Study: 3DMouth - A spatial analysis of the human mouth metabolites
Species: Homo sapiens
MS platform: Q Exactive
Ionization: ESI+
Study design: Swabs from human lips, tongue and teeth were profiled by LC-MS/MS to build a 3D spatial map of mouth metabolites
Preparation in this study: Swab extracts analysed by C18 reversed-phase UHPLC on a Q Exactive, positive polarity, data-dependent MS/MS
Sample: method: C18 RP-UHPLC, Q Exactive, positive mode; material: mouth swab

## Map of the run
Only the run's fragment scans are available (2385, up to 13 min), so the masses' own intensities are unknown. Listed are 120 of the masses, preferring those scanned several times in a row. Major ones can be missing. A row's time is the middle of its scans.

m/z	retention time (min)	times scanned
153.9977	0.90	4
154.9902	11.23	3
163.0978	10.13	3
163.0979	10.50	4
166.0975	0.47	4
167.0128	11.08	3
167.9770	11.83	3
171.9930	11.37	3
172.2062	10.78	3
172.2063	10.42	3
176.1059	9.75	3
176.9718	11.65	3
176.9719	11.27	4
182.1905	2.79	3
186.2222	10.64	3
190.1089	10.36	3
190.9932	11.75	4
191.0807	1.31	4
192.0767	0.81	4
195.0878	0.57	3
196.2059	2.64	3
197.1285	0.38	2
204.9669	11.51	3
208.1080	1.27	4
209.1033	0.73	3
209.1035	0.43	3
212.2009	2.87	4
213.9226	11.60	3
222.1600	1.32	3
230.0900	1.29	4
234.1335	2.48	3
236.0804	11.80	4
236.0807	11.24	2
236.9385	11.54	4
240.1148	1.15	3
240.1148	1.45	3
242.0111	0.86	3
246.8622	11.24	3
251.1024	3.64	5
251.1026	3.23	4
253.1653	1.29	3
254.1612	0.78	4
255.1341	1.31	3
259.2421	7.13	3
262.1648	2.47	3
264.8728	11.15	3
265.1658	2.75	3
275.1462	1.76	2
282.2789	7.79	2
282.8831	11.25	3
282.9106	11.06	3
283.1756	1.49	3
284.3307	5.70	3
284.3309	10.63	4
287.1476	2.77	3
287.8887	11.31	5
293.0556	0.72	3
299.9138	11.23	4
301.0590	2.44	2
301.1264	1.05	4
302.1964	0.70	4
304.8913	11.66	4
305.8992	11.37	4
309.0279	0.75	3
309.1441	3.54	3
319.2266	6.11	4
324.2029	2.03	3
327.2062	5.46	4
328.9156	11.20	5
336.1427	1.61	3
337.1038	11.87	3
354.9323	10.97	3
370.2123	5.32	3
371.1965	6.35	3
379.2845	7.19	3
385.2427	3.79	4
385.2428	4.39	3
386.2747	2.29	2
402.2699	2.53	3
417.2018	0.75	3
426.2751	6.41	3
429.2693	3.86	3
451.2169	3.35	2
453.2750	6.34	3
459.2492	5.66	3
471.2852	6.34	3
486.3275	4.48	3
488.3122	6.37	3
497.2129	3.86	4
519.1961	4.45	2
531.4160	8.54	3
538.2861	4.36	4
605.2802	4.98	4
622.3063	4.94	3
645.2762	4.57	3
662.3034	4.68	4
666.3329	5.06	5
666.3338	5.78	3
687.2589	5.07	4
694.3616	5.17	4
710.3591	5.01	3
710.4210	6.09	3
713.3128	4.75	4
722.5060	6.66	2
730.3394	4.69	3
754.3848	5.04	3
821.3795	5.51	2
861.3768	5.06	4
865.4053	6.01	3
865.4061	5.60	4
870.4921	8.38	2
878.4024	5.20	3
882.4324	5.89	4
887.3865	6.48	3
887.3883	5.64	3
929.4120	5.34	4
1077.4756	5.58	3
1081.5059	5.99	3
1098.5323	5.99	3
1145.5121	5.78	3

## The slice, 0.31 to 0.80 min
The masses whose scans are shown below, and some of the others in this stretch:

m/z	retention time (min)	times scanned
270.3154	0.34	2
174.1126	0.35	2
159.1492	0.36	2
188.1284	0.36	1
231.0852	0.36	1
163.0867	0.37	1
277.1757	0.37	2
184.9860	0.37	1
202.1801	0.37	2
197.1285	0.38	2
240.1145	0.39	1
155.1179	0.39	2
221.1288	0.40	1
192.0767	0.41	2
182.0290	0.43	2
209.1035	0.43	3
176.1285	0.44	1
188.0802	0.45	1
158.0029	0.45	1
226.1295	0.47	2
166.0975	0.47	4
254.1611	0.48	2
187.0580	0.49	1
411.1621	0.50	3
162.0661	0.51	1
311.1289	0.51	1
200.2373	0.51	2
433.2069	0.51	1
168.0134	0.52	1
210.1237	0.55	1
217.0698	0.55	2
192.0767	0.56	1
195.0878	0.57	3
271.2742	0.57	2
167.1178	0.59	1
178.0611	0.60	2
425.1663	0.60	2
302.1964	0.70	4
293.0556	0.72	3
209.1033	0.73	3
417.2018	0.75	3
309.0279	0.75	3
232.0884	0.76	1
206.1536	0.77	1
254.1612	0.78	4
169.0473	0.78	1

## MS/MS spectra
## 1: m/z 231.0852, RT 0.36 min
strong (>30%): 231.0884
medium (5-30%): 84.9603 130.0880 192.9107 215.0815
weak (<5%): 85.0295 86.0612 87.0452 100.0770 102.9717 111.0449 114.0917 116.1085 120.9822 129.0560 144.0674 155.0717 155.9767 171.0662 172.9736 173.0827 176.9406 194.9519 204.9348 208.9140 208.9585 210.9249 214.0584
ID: Best ion formula, uncertain: C9H12N4NaO2+. Another ion of the same compound would help confirm this.

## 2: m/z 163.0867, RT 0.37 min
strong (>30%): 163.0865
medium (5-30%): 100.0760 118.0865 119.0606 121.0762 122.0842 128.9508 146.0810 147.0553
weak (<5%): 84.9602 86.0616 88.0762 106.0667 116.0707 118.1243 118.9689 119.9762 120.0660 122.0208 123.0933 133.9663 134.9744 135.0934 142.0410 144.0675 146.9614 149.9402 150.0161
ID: Likely formula C9H10N2O ([M+H]+, ion C9H11N2O+).

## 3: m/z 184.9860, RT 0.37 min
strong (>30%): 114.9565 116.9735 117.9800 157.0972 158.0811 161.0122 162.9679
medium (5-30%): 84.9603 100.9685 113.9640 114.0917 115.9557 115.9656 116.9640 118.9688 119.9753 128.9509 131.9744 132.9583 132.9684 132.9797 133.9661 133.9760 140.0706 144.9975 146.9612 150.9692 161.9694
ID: Likely inorganic or metal-containing ion. This scan alone may not settle the call. Confidence 0.78.

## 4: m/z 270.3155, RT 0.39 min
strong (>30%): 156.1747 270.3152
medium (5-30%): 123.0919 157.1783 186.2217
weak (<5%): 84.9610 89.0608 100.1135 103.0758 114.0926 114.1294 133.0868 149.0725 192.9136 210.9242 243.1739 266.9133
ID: Best ion formula, uncertain: C18H40N+. Confidence 0.60.
Ranked candidates for C18H40N [M]+: 0.27 dihexyl(dipropyl)azanium, CCCCCC[N+](CCC)(CCC)CCCCCC; 0.73 not listed
Fragment ions: m/z 156.1747 C10H22N+ loss of C8H18; m/z 186.2217 C12H28N+ loss of C6H12; m/z 270.3152 C18H40N+ (precursor)

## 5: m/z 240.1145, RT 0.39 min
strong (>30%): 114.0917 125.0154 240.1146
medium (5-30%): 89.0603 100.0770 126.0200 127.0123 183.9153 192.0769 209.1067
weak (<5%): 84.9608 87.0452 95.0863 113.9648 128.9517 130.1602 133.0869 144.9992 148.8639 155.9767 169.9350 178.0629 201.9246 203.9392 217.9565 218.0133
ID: Best ion formula, uncertain: C13H19ClNO+. Confidence 0.69.
Fragment ions: m/z 100.0770 C5H10NO+ loss of C8H9Cl; m/z 114.0917 C6H12NO+ loss of C7H7Cl; m/z 125.0154 C7H6Cl+ loss of C6H13NO; m/z 240.1146 C13H19ClNO+ (precursor)

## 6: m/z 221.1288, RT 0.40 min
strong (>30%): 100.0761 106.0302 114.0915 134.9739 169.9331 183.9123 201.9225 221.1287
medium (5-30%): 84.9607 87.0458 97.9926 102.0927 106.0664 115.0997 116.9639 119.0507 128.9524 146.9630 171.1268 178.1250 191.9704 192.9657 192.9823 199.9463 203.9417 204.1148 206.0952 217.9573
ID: Best ion formula, uncertain: C12H17N2O2+. This scan alone may not settle the call. Some main peaks are unassigned, so the spectrum may be mixed.

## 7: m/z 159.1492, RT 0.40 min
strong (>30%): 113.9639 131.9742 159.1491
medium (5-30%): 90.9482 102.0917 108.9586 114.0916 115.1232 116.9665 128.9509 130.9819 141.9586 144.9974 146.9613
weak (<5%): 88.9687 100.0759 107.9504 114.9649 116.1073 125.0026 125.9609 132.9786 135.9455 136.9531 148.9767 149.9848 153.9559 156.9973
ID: Likely formula C8H18N2O ([M+H]+, ion C8H19N2O+). Some main peaks are unassigned, so the spectrum may be mixed.

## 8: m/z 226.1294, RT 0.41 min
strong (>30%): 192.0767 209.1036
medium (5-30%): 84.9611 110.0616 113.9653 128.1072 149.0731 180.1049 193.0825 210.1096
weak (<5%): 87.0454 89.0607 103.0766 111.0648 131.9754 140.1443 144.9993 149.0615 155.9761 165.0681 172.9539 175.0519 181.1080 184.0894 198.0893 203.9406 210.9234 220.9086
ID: Best ion formula, uncertain: C9H16N5O2+. Some main peaks are unassigned, so the spectrum may be mixed.

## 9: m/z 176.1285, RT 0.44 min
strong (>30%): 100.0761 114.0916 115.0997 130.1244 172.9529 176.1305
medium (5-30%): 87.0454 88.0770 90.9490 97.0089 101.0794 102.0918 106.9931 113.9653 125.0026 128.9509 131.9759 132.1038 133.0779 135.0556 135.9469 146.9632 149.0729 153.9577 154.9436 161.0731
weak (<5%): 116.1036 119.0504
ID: Likely formula C8H17NO3 ([M+H]+, ion C8H18NO3+). Confidence 0.81.
Fragment ions: m/z 87.0454 C4H7O2+ loss of C4H11NO; m/z 88.0770 C4H10NO+ loss of C4H8O2; m/z 100.0761 C5H10NO+ loss of C3H8O2; m/z 102.0918 C5H12NO+ loss of C3H6O2; m/z 114.0916 C6H12NO+ loss of C2H6O2; m/z 130.1244 C7H16NO+ loss of CH2O2; m/z 132.1038 C6H14NO2+ loss of C2H4O; m/z 176.1305 C8H18NO3+ (precursor)

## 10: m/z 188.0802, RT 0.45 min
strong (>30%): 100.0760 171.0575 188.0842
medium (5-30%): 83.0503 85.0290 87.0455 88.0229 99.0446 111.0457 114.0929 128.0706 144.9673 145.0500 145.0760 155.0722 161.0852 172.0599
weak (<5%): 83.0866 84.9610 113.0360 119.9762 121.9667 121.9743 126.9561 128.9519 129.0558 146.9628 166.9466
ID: Best ion formula, uncertain: C8H11N3NaO+. Another ion of the same compound would help confirm this.

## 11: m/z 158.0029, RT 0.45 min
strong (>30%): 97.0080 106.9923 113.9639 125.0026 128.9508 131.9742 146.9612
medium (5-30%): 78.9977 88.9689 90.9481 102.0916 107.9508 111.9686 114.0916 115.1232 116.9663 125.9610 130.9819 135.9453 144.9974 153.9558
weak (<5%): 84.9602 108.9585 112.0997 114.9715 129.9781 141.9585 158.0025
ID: Likely inorganic or metal-containing ion. Confidence 0.80.

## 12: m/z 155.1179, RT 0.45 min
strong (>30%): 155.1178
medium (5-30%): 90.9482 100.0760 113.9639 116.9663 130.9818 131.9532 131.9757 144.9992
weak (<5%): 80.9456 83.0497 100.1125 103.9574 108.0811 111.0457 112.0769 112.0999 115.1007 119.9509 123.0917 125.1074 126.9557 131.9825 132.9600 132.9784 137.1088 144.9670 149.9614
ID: Likely formula C8H14N2O ([M+H]+, ion C8H15N2O+).

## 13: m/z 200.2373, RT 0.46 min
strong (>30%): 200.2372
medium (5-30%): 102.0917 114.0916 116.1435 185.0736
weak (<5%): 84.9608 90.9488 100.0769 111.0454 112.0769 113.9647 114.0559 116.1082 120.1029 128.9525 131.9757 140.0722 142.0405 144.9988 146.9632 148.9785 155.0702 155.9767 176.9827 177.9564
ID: Best ion formula, uncertain: C13H30N+.

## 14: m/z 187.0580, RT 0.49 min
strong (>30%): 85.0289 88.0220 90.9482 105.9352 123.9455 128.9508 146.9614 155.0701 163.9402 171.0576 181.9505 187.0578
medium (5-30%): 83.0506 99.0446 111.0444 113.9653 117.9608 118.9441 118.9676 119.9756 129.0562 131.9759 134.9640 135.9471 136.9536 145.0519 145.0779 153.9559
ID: Best ion formula, uncertain: C6H12NaO5+. This scan alone may not settle the call. Some main peaks are unassigned, so the spectrum may be mixed.

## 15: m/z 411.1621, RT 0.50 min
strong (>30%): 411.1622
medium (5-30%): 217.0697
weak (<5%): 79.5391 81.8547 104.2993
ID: [M+Na]+ of C18H28O9; best candidate, uncertain: 1,4,7,14,17-pentaoxacyclotricosane-8,13,18,23-tetrone, O=C1CCCCC(=O)OCCOC(=O)CCCCC(=O)OCCOCCO1. Another ion of the same compound would help confirm this. Confidence 0.60.

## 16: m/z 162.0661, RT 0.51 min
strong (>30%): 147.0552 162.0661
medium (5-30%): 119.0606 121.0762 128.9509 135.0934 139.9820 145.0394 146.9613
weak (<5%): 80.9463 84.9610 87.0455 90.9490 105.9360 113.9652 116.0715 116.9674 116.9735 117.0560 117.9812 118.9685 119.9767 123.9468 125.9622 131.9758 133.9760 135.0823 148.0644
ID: Composition C8H8N3O+; not identified further. This scan alone may not settle the call.

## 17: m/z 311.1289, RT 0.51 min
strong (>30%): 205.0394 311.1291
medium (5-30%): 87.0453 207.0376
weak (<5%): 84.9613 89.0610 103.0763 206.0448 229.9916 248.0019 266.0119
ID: Low-mass fragments fit 89.0610 C4H9O2+, 87.0453 C4H7O2+. No formula scored well. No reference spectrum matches.

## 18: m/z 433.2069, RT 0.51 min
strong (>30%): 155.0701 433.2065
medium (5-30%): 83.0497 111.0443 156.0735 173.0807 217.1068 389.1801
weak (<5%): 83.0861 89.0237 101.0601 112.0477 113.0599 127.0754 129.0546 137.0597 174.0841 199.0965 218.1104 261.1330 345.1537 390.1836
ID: [M+H]+ of C20H32O10; best candidate, uncertain: 1,4,7,14,17,20-hexaoxacyclohexacosane-8,13,21,26-tetrone, O=C1CCCCC(=O)OCCOCCOC(=O)CCCCC(=O)OCCOCCO1. Confidence 0.67.
Ranked candidates for C20H32O10 [M+H]+: 0.67 1,4,7,14,17,20-hexaoxacyclohexacosane-8,13,21,26-tetrone, O=C1CCCCC(=O)OCCOCCOC(=O)CCCCC(=O)OCCOCCO1; 0.33 not listed
Fragment ions: m/z 83.0497 C5H7O+; m/z 111.0443 C6H7O2+; m/z 127.0754 C7H11O2+; m/z 129.0546 C6H9O3+; m/z 173.0807 C8H13O4+; m/z 217.1068 C10H17O5+; m/z 389.1801 C18H29O9+ loss of C2H4O; m/z 433.2065 C20H33O10+ (precursor)

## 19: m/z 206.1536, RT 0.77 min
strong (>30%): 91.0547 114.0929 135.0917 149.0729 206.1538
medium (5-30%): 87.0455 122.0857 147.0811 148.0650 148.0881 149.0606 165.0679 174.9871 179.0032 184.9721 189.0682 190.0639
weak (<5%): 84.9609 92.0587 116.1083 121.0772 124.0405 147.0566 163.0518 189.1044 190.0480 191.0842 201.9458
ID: Best ion formula, uncertain: C13H20NO+.

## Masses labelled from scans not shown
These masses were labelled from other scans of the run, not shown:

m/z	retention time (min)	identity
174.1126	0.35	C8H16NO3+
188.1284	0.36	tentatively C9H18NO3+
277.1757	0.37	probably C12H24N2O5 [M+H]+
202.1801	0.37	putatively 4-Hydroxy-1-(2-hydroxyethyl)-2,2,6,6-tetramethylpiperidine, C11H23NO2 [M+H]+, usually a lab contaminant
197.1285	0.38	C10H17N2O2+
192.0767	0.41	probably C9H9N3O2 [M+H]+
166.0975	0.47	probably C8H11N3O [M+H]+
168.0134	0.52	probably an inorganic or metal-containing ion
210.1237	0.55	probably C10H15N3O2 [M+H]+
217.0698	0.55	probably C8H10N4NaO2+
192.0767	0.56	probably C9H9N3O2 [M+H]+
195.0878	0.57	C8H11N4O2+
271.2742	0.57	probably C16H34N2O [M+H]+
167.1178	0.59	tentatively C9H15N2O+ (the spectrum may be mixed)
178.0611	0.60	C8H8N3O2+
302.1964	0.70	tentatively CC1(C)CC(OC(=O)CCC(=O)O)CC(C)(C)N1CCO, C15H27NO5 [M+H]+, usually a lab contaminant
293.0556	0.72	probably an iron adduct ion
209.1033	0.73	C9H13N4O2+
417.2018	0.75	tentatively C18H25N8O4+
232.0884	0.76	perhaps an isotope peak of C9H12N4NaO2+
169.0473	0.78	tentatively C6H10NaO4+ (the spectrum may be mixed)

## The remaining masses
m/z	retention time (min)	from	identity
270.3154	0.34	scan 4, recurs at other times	tentatively C18H40N+ (perhaps background, or a peak's tail)
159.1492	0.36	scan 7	probably C8H18N2O [M+H]+ (the spectrum may be mixed)
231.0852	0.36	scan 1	tentatively C9H12N4NaO2+
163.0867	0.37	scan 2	probably C9H10N2O [M+H]+
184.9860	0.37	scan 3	probably an inorganic or metal-containing ion
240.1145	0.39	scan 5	tentatively C13H19ClNO+
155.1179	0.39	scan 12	probably C8H14N2O [M+H]+
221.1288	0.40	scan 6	tentatively C12H17N2O2+ (the spectrum may be mixed)
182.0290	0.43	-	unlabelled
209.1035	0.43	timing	probably [M+NH4]+ of the molecule that gives 192.0767 (C9H9N3O2)
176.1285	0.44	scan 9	probably C8H17NO3 [M+H]+
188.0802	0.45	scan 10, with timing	probably [M+Na]+ of the molecule that gives 166.0975 (C8H11N3O)
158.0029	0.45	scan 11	probably an inorganic or metal-containing ion
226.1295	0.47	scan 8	tentatively C9H16N5O2+ (the spectrum may be mixed)
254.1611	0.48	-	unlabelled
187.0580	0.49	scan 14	tentatively C6H12NaO5+ (the spectrum may be mixed)
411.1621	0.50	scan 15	tentatively 1,4,7,14,17-pentaoxacyclotricosane-8,13,18,23-tetrone, C18H28O9 [M+Na]+, usually a lab contaminant
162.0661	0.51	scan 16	probably C8H8N3O+
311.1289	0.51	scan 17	unlabelled
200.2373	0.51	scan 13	tentatively C13H30N+
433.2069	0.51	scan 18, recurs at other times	tentatively 1,4,7,14,17,20-hexaoxacyclohexacosane-8,13,21,26-tetrone, C20H32O10 [M+H]+, usually a lab contaminant (perhaps background, or a peak's tail)
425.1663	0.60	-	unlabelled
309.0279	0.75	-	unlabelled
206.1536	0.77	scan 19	tentatively C13H20NO+
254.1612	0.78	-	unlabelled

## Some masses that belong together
- At 0.41 min, 2 masses probably come from one molecule, C9H9N3O2: 192.0767 [M+H]+ and 209.1035 [M+NH4]+.
- At 0.47 min, 2 masses probably come from one molecule, C8H11N3O: 166.0975 [M+H]+ and 188.0802 [M+Na]+.